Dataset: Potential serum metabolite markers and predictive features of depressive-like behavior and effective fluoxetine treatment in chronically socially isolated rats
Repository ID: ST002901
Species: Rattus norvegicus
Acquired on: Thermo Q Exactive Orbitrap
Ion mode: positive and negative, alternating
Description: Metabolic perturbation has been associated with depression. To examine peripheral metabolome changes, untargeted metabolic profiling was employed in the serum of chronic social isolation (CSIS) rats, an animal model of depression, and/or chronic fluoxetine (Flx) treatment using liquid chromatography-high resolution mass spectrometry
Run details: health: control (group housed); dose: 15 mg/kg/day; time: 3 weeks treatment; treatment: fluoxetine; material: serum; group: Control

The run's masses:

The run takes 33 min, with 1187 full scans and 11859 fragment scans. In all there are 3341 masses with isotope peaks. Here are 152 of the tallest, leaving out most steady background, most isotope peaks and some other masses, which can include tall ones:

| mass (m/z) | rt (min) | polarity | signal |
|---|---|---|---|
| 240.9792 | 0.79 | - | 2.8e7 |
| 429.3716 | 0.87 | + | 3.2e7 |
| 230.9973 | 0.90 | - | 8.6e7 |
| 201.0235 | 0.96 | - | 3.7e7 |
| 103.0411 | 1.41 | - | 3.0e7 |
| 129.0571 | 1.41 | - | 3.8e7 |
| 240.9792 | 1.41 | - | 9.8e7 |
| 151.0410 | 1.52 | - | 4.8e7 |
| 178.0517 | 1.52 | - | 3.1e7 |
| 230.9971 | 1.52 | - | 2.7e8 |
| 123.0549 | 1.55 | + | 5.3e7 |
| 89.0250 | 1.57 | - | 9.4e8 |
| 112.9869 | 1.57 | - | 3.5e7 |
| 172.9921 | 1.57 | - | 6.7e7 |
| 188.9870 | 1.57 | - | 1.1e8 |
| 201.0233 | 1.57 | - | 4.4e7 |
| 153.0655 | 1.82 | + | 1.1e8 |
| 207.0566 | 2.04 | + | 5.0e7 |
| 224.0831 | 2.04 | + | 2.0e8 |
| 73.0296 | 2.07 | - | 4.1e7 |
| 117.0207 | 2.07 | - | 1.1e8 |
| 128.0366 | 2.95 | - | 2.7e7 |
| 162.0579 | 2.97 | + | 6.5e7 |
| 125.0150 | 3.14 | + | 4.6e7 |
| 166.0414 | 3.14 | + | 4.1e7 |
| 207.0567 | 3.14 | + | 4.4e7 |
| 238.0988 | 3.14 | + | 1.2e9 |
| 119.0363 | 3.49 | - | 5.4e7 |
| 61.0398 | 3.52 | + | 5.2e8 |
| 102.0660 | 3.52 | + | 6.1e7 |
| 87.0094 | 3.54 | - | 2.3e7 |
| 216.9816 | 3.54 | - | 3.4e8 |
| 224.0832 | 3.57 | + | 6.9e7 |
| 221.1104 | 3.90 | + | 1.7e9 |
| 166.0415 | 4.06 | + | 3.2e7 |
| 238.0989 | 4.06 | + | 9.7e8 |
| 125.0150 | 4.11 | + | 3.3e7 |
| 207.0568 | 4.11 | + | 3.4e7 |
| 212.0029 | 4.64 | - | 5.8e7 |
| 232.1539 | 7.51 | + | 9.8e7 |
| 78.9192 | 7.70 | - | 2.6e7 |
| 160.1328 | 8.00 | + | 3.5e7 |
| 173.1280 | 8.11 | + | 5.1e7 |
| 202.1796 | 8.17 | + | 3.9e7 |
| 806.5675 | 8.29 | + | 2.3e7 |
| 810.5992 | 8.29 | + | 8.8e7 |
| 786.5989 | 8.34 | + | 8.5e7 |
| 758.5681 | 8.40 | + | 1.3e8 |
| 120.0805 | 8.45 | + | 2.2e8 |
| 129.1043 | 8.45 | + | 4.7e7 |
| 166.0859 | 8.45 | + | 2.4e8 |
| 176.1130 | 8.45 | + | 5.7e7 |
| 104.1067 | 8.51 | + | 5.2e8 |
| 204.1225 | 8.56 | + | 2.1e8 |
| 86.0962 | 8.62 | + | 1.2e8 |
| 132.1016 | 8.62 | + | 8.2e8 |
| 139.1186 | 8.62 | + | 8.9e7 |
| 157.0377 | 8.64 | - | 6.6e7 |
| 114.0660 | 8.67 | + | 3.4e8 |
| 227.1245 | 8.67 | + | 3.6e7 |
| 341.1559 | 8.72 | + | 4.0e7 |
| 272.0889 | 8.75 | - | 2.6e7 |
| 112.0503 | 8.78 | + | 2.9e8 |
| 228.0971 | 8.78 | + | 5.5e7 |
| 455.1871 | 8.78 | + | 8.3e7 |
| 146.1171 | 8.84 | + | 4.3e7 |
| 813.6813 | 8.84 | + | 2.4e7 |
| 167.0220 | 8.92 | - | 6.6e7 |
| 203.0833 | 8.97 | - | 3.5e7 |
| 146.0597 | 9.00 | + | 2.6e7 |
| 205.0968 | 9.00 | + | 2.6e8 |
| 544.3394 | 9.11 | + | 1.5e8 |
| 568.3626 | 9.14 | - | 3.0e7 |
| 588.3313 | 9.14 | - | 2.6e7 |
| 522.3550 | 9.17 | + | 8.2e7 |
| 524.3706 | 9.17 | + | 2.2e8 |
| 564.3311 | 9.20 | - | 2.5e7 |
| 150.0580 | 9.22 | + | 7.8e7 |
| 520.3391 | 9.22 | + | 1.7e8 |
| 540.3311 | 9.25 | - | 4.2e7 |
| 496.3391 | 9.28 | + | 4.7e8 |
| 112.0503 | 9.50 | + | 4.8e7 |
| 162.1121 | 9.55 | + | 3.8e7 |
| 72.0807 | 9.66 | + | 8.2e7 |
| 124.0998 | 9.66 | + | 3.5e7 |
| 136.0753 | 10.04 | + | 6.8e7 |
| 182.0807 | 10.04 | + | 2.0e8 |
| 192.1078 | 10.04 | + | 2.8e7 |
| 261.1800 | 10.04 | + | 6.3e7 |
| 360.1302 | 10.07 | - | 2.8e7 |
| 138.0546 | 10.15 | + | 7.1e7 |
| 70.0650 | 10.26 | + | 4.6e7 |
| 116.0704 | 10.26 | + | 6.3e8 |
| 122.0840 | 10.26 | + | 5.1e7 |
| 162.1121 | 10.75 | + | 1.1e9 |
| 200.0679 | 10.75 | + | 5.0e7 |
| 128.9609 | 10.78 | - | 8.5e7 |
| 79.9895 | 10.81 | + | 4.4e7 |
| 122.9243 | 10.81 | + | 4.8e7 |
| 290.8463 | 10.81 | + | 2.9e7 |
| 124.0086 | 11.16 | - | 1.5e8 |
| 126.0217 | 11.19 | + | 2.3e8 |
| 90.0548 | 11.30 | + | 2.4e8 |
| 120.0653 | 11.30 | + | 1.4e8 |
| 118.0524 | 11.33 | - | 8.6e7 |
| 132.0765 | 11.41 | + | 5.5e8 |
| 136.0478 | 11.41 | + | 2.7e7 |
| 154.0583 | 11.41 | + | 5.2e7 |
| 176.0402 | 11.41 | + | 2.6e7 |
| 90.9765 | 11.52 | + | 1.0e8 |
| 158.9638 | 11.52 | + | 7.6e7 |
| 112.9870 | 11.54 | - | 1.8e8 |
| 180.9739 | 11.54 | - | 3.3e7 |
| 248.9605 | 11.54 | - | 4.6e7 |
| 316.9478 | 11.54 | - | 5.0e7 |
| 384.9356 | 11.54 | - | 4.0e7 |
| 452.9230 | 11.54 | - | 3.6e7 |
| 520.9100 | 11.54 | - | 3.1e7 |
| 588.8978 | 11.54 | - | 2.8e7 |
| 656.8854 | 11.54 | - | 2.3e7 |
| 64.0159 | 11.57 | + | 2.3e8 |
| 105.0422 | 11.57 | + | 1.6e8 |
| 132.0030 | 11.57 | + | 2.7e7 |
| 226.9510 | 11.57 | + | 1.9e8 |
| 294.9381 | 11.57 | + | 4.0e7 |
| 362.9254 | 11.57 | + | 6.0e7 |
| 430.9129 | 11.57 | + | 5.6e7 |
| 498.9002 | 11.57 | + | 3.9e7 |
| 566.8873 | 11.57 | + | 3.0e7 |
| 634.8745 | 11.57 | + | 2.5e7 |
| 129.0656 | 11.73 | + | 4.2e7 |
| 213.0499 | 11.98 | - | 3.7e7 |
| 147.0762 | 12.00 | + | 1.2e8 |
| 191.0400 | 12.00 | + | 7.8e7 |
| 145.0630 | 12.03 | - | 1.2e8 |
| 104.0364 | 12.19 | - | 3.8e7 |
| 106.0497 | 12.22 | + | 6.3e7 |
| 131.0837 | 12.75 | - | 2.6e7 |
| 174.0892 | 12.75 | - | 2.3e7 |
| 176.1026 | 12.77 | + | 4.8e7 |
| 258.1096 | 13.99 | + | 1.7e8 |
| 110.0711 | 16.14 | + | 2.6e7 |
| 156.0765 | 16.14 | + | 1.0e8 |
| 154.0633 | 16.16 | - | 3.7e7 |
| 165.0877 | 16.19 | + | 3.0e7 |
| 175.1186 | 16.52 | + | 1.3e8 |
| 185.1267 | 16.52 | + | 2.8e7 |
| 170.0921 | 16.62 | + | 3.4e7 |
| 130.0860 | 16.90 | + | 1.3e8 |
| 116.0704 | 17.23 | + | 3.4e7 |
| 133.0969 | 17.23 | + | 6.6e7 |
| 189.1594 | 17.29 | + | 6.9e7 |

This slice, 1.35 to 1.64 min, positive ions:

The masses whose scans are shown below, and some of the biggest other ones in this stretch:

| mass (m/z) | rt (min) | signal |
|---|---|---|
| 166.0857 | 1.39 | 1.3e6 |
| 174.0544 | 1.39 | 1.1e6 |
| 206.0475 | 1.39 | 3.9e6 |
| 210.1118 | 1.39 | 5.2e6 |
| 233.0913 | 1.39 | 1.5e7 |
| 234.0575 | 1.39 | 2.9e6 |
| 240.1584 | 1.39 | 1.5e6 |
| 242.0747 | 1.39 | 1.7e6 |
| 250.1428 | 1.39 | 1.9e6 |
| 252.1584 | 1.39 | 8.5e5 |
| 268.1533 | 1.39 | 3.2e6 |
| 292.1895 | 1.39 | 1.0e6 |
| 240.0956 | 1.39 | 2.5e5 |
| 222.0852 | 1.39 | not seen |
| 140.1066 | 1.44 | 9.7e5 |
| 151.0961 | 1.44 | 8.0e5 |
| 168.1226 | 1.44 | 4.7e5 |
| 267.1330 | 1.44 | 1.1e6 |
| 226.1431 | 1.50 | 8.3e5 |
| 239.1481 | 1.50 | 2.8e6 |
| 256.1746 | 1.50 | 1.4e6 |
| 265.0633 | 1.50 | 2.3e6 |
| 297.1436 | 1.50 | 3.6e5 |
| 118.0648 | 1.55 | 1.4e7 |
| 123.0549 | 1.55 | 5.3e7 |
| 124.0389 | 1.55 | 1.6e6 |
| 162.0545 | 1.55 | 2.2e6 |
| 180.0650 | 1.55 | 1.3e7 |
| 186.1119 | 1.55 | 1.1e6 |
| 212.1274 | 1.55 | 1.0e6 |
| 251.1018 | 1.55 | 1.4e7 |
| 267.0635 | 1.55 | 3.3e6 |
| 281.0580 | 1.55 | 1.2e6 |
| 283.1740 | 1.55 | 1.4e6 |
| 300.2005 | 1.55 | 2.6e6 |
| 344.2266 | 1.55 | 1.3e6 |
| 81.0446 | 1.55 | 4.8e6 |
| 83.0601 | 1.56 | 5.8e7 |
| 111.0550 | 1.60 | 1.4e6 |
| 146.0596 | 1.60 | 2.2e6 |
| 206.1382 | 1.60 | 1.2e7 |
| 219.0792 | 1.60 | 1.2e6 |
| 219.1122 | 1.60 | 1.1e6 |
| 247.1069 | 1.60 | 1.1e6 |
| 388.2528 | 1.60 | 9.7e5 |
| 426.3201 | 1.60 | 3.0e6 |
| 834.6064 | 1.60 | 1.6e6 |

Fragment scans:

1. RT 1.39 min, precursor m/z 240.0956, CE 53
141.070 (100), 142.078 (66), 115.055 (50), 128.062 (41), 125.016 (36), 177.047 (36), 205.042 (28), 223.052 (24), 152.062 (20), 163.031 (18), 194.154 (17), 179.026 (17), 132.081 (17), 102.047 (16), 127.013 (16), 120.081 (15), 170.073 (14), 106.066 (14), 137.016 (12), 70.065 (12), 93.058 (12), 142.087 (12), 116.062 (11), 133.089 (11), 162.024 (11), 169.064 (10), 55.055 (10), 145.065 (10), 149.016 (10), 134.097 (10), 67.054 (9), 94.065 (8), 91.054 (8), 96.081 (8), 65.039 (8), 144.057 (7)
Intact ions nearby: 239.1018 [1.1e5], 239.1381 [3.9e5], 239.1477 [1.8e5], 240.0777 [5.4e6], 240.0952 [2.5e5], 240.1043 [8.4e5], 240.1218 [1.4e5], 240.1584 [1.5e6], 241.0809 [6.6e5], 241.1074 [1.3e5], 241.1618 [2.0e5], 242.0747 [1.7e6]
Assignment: [M+H]+ of C13H16ClNO, probably Ketamine, CNC1(c2ccccc2Cl)CCCCC1=O. The selected precursor is its M+2 isotope peak. Estimated probability 0.72. The spectrum may be mixed.

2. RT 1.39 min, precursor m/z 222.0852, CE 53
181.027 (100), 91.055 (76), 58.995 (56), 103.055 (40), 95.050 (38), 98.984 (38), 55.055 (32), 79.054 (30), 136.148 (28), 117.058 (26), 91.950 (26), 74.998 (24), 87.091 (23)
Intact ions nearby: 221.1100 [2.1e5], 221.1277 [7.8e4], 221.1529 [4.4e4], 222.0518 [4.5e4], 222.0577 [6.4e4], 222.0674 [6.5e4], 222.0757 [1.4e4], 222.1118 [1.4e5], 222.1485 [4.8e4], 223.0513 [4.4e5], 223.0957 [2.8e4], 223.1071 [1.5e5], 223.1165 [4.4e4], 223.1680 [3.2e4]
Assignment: Tentative composition C13H15ClN+. The selected precursor is its M+2 isotope peak.

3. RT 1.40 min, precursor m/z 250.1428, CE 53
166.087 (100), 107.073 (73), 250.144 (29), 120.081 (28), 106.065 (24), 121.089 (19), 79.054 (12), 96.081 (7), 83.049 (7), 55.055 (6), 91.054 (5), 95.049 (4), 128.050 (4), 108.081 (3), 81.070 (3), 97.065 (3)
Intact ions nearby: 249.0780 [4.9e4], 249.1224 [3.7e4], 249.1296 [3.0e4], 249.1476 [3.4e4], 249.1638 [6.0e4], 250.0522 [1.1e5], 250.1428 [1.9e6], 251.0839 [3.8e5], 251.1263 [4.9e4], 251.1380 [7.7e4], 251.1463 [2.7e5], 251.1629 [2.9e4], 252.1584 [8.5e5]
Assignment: Candidate ion formulas, none certain: C14H20NO3+, score 0.81. Top candidate: [M+H]+ of C14H19NO3. Assuming C14H20NO3+: assigned ions: 166.087 C9H12NO2+, 120.081 C8H10N+, 106.065 C7H8N+, 96.081 C6H10N+, 91.054 C7H7+, 83.049 C5H7O+, 79.054 C6H7+, 55.055 C4H7+. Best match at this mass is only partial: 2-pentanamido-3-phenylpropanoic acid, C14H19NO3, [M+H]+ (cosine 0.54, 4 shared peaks).

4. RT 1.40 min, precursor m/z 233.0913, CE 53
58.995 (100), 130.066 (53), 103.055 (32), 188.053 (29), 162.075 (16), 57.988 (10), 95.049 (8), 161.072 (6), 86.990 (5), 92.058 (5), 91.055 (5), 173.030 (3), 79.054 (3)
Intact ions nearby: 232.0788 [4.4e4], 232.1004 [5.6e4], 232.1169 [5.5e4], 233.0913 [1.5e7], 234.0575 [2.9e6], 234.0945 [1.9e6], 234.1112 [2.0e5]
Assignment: Ion formula C12H13N2O3+; adduct and structure open. A better scan would help confirm this. Some main peaks are unassigned, so the spectrum may be mixed.

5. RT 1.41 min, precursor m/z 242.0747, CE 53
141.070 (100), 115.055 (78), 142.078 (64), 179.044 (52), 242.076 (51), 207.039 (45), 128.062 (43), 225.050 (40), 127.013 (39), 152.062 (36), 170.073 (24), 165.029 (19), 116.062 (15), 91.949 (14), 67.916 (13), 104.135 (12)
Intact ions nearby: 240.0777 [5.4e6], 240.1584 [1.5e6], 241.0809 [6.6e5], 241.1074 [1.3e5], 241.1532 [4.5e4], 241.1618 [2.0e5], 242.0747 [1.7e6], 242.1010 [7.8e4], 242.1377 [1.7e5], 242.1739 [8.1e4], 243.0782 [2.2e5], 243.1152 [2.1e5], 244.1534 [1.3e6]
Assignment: [M+H]+ of C12H14ClNO2; best candidate, uncertain: Hydroxynorketamine, NC1(c2ccccc2Cl)CCCC(O)C1=O. The selected precursor is its M+2 isotope peak. Estimated probability 0.52.

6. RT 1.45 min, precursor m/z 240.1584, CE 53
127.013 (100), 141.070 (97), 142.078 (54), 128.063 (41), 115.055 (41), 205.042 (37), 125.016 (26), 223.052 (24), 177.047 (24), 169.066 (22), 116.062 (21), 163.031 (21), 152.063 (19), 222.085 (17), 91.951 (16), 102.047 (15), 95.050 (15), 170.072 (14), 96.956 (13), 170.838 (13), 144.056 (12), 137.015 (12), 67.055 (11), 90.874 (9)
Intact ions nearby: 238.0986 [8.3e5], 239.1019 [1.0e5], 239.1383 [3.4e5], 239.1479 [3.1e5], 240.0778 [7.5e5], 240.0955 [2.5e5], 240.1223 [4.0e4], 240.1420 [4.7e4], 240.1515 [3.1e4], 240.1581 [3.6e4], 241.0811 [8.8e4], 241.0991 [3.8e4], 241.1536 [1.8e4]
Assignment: No formula scored well. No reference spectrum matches. The spectrum may be mixed.

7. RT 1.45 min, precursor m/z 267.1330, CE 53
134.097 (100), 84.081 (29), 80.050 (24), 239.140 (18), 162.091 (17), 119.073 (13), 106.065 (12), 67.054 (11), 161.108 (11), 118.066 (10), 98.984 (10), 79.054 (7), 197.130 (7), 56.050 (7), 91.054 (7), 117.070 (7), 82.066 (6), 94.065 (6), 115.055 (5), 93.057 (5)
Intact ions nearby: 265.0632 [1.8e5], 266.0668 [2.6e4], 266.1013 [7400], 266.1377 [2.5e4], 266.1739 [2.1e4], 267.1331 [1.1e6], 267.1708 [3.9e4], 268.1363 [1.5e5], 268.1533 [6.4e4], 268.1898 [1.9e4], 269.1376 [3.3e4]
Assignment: Ion C13H19N2O4+, likely [M+H]+ of C13H18N2O4; structure open. Estimated probability 0.90.
Peak assignments: 56.050 = C3H6N+; 67.054 = C5H7+; 79.054 = C6H7+ (C7H12N2O4 lost); 80.050 = C5H6N+ (C8H13NO4 lost); 82.066 = C5H8N+ (C8H11NO4 lost); 84.081 = C5H10N+ (C8H9NO4 lost); 91.054 = C7H7+ (C6H12N2O4 lost); 94.065 = C6H8N+ (C7H11NO4 lost); 106.065 = C7H8N+ (C6H11NO4 lost); 115.055 = C9H7+ (C4H12N2O4 lost); 117.070 = C9H9+ (C4H10N2O4 lost); 118.066 = C8H8N+ (C5H11NO4 lost); 119.073 = C8H9N+•; 134.097 = C9H12N+ (C4H7NO4 lost); 161.108 = C10H13N2+ (C3H6O4 lost); 162.091 = C10H12NO+ (C3H7NO3 lost); 239.140 = C12H19N2O3+ (CO lost)
Structure candidates for C13H18N2O4 [M+H]+, most likely first: CC(=O)NC(CCCCn1cccc1C=O)C(=O)O (in silico), p=0.22; not listed, p=0.78

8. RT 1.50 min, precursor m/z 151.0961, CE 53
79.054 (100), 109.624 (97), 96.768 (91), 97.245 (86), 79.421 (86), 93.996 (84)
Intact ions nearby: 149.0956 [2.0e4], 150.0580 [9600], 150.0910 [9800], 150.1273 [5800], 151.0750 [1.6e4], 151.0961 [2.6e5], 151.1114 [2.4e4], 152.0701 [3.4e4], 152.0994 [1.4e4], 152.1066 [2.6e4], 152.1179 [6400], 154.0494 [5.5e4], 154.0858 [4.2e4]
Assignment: Tentative composition C6H15O4+. A better scan would help confirm this. Some main peaks are unassigned, so the spectrum may be mixed.

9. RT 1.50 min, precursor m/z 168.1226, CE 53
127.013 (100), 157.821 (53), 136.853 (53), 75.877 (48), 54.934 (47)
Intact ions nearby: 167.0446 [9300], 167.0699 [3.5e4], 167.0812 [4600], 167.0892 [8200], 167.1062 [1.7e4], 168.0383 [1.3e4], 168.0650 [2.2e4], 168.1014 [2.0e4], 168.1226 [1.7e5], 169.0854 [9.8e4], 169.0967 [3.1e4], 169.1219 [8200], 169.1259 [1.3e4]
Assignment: Tentative composition C6H18NO4+. Another ion of the same compound would help confirm this. Some main peaks are unassigned, so the spectrum may be mixed.

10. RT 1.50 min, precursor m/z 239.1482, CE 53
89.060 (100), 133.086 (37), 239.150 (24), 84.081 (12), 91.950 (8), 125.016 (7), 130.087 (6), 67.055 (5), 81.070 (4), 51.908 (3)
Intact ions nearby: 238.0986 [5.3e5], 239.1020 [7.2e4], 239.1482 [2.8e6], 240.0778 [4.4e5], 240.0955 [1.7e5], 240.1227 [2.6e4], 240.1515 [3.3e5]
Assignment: No formula scored well. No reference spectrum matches.

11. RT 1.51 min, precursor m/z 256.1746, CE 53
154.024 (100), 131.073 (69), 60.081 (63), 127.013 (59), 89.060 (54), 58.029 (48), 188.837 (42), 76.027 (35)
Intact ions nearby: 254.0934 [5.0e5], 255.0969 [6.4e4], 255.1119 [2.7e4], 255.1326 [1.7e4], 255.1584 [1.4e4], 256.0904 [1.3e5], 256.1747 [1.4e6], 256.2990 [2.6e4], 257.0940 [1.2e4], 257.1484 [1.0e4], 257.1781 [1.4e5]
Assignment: Tentative composition C10H26NO6+. A better scan would help confirm this.

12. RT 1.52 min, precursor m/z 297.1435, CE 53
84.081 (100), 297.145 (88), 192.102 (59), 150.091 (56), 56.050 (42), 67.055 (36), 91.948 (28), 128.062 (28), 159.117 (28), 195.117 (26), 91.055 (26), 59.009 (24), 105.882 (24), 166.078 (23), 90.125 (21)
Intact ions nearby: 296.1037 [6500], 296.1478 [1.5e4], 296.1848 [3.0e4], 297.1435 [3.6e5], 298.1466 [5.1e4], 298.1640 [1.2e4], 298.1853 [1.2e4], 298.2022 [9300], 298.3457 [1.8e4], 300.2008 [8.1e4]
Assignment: Ion C14H21N2O5+, likely [M+H]+ of C14H20N2O5; structure open. Estimated probability 0.88. Class: Carboxylic acids and derivatives. A better scan would help confirm this.
Peak assignments: 56.050 = C3H6N+; 67.055 = C5H7+; 84.081 = C5H10N+; 91.055 = C7H7+; 128.062 = C10H8+•; 150.091 = C9H12NO+ (C5H9NO4 lost); 159.117 = C12H15+ (C2H6N2O5 lost); 166.078 = C13H10+•; 192.102 = C11H14NO2+ (C3H7NO3 lost); 297.145 = precursor

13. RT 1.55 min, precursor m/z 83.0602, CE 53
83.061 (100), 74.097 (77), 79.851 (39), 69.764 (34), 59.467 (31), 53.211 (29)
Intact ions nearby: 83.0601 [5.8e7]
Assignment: Tentative composition C4H7N2+. A better scan would help confirm this. Some main peaks are unassigned, so the spectrum may be mixed.

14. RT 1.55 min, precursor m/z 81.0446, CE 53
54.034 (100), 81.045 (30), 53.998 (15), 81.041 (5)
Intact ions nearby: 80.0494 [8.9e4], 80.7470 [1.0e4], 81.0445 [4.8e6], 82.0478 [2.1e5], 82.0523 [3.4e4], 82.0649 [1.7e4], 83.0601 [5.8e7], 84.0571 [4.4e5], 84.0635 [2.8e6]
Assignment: Ion C4H5N2+, likely [M+H]+ of C4H4N2; structure open. Estimated probability 0.88.
Peak assignments: 54.034 = C3H4N+ (HCN lost); 81.045 = precursor
Structure candidates for C4H4N2 [M+H]+, most likely first: Pyrimidine, c1cncnc1, p=0.29; Pyridazine, c1ccnnc1, p=0.07; Pyrazine, c1cnccn1, p=0.07; not listed, p=0.57

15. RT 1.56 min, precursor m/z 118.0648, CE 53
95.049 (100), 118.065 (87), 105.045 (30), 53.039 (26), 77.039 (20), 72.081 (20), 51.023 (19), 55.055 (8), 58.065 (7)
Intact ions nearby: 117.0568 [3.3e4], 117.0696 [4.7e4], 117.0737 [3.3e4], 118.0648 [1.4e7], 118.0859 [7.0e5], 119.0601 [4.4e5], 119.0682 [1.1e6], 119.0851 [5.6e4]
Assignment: Ion formula C8H8N+; adduct and structure open. Possibly formed in the source.

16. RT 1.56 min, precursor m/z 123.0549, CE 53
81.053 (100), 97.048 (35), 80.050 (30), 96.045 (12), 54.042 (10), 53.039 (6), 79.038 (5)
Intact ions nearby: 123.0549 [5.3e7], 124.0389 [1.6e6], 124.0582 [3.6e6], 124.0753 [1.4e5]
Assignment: Ion formula C6H7N2O+; adduct and structure open. Some main peaks are unassigned, so the spectrum may be mixed.

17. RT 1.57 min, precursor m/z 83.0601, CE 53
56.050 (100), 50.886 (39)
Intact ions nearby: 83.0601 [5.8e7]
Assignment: Ion C4H7N2+, likely [M+H]+ of C4H6N2; structure open. A better scan would help confirm this. Estimated probability 0.71.
Peak assignments: 56.050 = C3H6N+ (HCN lost)
Structure candidates for C4H6N2 [M+H]+, most likely first: Fomepizole, Cc1cn[nH]c1, p=0.37; 1-Methylimidazole, Cn1ccnc1, p=0.11; 4-methylimidazole, Cc1cnc[nH]1, p=0.04; not listed, p=0.48

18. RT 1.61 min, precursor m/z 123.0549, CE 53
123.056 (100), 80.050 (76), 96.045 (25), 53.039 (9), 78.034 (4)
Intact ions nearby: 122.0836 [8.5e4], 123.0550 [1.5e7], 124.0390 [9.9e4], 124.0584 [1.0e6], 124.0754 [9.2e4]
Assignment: C6H6N2O, seen as [M+H]+. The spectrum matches Nicotinamide, NC(=O)c1cccnc1 (MSI level 2).
Peak assignments: 53.039 = C4H5+ (C2H2N2O lost); 78.034 = C5H4N+ (CH3NO lost); 80.050 = C5H6N+ (HNCO lost); 96.045 = C5H6NO+ (HCN lost); 123.056 = precursor

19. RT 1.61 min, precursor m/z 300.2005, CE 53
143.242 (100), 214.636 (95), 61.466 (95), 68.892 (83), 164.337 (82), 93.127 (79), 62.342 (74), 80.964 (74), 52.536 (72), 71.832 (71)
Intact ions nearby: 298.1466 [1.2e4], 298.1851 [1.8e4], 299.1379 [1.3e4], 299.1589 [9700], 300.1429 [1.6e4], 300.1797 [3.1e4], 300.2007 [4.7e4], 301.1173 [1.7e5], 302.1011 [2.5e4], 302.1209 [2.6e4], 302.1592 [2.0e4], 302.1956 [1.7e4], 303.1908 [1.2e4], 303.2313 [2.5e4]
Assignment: Ion formula C12H30NO7+; adduct and structure open. A better scan would help confirm this. Some main peaks are unassigned, so the spectrum may be mixed.

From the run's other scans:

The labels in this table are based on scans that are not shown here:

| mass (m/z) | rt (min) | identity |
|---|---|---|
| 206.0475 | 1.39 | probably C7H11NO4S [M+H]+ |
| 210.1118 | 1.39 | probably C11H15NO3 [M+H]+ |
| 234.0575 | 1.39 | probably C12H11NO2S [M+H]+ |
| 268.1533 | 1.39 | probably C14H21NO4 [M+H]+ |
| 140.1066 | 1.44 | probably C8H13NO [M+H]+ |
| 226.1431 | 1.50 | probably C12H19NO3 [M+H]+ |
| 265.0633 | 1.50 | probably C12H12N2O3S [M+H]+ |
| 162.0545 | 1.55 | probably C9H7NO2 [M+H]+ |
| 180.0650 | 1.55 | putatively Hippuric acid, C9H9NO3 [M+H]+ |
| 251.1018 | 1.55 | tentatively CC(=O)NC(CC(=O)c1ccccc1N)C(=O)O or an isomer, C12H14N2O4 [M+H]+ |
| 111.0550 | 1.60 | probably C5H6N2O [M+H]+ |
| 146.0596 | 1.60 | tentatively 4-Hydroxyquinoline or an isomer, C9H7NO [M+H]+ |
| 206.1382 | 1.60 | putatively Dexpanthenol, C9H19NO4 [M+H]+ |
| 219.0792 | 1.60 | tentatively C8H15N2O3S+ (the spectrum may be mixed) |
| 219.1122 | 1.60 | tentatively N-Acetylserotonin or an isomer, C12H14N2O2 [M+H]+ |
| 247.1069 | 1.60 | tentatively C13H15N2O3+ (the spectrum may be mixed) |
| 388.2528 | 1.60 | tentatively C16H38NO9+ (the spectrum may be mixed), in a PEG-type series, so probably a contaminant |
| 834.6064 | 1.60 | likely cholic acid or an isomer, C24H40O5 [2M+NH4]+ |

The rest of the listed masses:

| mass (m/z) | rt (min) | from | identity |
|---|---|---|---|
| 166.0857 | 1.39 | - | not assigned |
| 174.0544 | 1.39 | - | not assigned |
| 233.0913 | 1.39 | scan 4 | probably C12H13N2O3+ (the spectrum may be mixed) |
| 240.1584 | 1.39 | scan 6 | not assigned |
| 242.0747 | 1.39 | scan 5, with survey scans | probably an isotope peak of 240.0777 |
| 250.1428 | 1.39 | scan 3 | not assigned |
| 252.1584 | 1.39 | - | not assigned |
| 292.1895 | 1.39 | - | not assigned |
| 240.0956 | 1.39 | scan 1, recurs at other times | perhaps an isotope peak of C13H17ClNO+ (perhaps background, or a peak's tail) |
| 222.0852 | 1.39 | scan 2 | perhaps an isotope peak of C13H15ClN+ (not in the survey scan, so doubtful) |
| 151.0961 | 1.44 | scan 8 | tentatively C6H15O4+ (the spectrum may be mixed) |
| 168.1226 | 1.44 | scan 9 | tentatively C6H18NO4+ (the spectrum may be mixed) |
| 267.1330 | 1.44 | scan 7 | probably C13H18N2O4 [M+H]+ |
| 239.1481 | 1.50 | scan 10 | not assigned |
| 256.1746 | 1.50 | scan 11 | tentatively C10H26NO6+, in a PEG-type series, so probably a contaminant |
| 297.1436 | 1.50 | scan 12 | probably C14H20N2O5 [M+H]+ |
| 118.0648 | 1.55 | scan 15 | probably C8H8N+ |
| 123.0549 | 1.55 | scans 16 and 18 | putatively Nicotinamide, C6H6N2O [M+H]+ |
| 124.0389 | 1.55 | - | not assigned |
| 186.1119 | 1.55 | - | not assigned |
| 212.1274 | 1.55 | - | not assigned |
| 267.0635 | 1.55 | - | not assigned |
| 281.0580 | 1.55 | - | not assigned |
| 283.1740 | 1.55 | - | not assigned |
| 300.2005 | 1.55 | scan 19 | probably C12H30NO7+ (the spectrum may be mixed), in a PEG-type series, so probably a contaminant |
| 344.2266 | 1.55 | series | probably a PEG-type polymer or detergent, one of a series with steps of C2H4O |
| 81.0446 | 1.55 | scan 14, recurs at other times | probably C4H4N2 [M+H]+ (perhaps background, or a peak's tail) |
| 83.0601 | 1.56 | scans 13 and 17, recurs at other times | probably C4H6N2 [M+H]+ (perhaps background, or a peak's tail) |
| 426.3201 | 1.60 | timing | probably [M+NH4]+ of the molecule that gives 834.6064 (likely cholic acid or an isomer) |

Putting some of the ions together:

- At 1.60 min, 2 masses probably come from one molecule, likely cholic acid or an isomer (C24H40O5): 834.6064 [2M+NH4]+ and 426.3201 [M+NH4]+.